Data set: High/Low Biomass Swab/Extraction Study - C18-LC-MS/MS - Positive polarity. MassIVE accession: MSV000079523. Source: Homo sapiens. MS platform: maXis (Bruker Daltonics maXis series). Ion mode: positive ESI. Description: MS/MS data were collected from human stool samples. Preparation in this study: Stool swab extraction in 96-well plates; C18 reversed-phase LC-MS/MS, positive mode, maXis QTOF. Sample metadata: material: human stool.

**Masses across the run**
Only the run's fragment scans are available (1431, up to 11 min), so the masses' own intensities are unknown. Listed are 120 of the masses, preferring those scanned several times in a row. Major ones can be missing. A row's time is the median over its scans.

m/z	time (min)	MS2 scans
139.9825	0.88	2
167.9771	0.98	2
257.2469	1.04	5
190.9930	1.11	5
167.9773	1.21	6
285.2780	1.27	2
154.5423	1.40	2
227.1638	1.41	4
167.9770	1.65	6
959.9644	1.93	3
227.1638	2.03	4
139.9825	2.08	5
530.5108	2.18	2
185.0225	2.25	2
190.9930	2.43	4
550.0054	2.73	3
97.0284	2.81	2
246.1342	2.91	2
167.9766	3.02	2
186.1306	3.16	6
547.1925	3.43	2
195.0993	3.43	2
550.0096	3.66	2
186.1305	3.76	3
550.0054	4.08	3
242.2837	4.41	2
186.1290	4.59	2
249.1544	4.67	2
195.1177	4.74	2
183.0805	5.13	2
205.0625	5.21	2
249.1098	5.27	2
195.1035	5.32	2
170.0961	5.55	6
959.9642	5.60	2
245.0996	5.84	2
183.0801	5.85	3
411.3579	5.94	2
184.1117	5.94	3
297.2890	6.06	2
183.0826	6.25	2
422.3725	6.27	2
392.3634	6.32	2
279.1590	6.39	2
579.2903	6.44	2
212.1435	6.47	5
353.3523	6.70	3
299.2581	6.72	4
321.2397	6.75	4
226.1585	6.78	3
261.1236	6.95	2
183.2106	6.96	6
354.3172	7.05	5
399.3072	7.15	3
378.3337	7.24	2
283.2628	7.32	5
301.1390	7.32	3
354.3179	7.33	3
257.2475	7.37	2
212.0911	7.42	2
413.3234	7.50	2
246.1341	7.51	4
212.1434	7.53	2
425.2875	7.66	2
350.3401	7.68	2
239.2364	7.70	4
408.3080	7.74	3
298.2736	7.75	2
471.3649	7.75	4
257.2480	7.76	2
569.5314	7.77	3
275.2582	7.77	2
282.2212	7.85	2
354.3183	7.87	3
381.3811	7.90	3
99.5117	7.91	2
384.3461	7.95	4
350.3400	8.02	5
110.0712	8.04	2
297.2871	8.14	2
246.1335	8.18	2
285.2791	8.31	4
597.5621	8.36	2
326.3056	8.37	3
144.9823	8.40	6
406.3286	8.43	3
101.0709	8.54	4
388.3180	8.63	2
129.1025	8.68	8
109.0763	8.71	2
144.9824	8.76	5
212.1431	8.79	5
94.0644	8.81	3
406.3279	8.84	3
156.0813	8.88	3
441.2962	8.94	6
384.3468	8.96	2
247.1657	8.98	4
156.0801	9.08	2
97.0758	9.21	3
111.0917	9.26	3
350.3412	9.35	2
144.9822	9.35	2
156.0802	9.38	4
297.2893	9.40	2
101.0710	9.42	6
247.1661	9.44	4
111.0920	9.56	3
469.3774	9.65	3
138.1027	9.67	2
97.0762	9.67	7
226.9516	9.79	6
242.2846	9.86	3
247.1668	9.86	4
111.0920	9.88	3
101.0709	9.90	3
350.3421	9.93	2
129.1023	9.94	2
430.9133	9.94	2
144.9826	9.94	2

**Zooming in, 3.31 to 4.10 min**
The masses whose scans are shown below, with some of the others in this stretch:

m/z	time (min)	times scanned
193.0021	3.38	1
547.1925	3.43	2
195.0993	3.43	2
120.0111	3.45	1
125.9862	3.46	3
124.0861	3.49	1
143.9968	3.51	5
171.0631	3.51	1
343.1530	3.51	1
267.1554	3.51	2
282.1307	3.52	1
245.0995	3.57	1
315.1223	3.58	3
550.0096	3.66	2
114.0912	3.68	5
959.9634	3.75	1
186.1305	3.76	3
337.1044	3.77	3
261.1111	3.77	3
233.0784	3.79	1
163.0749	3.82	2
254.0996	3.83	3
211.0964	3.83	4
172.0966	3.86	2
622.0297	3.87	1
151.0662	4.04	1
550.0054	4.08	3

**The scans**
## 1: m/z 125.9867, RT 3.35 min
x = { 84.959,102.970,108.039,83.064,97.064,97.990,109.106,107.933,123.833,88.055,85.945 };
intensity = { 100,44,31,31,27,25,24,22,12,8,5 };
Likely inorganic or metal-containing ion. A better scan would help confirm this.

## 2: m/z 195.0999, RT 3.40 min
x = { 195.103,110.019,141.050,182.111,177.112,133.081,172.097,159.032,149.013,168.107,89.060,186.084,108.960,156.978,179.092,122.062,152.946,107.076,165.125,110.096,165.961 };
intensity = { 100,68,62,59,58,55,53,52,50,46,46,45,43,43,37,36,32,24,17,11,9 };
Fragments with one fitting formula: 89.060 C4H9O2+. Commonly read as 89.060 (polyethylene glycol unit), though other structures fit. Formula: undetermined. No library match.

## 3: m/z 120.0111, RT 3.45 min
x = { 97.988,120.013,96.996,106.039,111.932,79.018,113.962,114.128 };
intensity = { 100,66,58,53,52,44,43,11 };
Formula: undetermined. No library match.

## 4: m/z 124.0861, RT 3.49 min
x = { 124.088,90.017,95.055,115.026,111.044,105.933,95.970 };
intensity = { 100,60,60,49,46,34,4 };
Tentative composition C6H10N3+. A better scan would help confirm this.

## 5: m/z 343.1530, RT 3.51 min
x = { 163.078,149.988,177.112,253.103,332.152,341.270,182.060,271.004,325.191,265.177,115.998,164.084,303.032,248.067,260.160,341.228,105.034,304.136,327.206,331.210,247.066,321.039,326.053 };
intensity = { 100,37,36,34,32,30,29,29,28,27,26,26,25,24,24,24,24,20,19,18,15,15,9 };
Tentative composition C20H23O5+. A better scan would help confirm this. Some main peaks are unassigned, so the spectrum may be mixed.

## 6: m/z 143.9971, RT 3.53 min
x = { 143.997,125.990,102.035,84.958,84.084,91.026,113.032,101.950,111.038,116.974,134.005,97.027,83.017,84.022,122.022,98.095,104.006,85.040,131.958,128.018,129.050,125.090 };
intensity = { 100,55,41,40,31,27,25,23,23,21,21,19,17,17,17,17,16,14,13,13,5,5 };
Losses from the precursor: C3H6 to 101.950. Formula: undetermined. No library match.

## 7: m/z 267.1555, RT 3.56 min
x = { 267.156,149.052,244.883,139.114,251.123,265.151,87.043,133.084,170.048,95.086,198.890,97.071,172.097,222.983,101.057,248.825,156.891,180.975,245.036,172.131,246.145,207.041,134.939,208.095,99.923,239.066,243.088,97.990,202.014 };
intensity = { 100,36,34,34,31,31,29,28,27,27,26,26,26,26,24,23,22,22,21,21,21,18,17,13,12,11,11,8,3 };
Fragments with one fitting formula: 95.086 C7H11+, 87.043 C4H7O2+. Formula: undetermined. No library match.

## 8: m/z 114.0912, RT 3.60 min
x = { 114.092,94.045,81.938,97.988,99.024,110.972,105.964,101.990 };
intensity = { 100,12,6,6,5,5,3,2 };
Tentative composition C6H12NO+.

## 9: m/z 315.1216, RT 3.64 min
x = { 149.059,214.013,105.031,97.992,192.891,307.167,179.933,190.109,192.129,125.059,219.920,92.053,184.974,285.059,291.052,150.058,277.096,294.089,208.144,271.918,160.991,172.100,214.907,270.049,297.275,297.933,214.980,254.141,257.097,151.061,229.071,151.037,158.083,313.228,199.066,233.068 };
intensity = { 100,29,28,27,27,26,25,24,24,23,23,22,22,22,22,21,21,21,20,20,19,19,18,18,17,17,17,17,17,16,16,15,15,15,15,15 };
Tentative composition C18H19O5+. A better scan would help confirm this. Some main peaks are unassigned, so the spectrum may be mixed.

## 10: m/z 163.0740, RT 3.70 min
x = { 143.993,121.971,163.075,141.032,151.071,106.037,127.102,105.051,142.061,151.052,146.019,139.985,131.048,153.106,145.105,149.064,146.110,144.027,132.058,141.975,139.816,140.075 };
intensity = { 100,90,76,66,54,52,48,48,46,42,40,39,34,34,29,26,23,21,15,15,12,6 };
Tentative composition C10H11O2+. A better scan would help confirm this. Some main peaks are unassigned, so the spectrum may be mixed.

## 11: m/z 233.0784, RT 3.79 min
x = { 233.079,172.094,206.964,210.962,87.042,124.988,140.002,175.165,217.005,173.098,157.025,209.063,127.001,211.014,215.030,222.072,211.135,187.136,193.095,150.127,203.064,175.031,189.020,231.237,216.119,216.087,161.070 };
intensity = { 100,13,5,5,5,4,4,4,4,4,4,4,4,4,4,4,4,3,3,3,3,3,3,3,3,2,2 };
Tentative composition C11H14NaO4+. This ion alone may not settle the call.

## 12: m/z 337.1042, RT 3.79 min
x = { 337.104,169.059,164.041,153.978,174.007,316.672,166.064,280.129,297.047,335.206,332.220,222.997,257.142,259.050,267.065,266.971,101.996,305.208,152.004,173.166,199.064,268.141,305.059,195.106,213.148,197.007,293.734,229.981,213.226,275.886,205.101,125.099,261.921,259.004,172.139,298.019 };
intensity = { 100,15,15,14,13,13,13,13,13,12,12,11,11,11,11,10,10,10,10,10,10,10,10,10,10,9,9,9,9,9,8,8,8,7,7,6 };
Tentative composition C18H18NaO5+. This ion alone may not settle the call.

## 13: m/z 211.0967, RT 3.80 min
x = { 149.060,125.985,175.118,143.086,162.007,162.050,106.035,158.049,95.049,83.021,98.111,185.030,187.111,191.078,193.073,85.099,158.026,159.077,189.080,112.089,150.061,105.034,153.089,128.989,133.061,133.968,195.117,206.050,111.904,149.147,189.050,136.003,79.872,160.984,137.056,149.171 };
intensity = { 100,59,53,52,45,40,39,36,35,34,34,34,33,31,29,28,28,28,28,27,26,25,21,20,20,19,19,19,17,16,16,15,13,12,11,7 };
Tentative composition C11H15O4+. Some main peaks are unassigned, so the spectrum may be mixed.

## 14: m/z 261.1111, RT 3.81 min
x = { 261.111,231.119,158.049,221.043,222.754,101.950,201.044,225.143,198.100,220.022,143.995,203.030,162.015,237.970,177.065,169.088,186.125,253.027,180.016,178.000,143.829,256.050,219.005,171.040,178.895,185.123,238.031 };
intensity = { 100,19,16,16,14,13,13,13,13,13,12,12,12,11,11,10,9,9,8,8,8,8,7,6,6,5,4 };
Tentative composition C13H18NaO4+. This ion alone may not settle the call. Some main peaks are unassigned, so the spectrum may be mixed.

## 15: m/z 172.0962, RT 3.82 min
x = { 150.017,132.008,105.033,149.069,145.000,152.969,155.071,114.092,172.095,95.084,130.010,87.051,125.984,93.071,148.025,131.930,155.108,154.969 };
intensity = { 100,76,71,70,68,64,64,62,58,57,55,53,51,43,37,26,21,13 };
Fragments with one fitting formula: 93.071 C7H9+. Formula: undetermined. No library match.

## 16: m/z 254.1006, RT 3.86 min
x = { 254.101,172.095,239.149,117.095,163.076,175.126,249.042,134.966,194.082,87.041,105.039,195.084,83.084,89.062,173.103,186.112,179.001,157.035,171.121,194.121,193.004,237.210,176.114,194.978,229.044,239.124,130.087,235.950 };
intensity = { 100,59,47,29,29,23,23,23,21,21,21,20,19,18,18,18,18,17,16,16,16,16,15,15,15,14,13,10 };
Tentative composition C10H17NNaO5+. A better scan would help confirm this.

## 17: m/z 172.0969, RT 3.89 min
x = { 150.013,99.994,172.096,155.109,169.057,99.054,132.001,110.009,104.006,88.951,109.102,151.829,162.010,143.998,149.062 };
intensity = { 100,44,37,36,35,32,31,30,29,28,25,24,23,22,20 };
Tentative composition C8H14NO3+. A better scan would help confirm this. Some main peaks are unassigned, so the spectrum may be mixed.

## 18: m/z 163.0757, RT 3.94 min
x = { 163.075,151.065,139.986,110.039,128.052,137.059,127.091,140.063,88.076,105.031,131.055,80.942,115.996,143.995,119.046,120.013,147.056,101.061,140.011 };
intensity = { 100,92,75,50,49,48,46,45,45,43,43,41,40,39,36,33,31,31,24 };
Composition C10H11O2+; not identified further. A better scan would help confirm this. Some main peaks are unassigned, so the spectrum may be mixed.

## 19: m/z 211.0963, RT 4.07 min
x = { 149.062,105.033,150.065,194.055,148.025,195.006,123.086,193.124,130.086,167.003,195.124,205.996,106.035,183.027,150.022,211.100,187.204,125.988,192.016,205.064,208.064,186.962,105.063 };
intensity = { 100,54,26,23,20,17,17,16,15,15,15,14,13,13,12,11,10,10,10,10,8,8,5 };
Tentative composition C11H15O4+. A better scan would help confirm this. Some main peaks are unassigned, so the spectrum may be mixed.

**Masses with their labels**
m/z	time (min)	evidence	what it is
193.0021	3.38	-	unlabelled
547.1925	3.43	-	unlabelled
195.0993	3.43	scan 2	unlabelled
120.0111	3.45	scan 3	unlabelled
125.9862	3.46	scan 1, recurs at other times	probably an inorganic or metal-containing ion (perhaps background, or a peak's tail)
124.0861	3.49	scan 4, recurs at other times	tentatively C6H10N3+ (perhaps background, or a peak's tail)
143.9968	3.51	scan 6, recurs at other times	unlabelled (perhaps background, or a peak's tail)
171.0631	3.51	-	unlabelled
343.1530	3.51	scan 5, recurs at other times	tentatively C20H23O5+ (the spectrum may be mixed) (perhaps background, or a peak's tail)
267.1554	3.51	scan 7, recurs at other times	unlabelled (perhaps background, or a peak's tail)
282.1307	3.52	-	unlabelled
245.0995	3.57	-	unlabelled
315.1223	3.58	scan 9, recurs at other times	tentatively C18H19O5+ (the spectrum may be mixed) (perhaps background, or a peak's tail)
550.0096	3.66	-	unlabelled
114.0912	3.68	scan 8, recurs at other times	tentatively C6H12NO+ (perhaps background, or a peak's tail)
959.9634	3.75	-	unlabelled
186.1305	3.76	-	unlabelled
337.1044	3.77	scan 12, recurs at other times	tentatively C18H18NaO5+ (perhaps background, or a peak's tail)
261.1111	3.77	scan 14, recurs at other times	tentatively C13H18NaO4+ (the spectrum may be mixed) (perhaps background, or a peak's tail)
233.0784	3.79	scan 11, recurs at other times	tentatively C11H14NaO4+ (perhaps background, or a peak's tail)
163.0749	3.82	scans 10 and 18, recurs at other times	tentatively C10H11O2+ (the spectrum may be mixed) (perhaps background, or a peak's tail)
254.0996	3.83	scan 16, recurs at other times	tentatively C10H17NNaO5+ (perhaps background, or a peak's tail)
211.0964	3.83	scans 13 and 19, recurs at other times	tentatively C11H15O4+ (the spectrum may be mixed) (perhaps background, or a peak's tail)
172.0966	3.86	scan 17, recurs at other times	tentatively C8H14NO3+ (the spectrum may be mixed) (perhaps background, or a peak's tail)
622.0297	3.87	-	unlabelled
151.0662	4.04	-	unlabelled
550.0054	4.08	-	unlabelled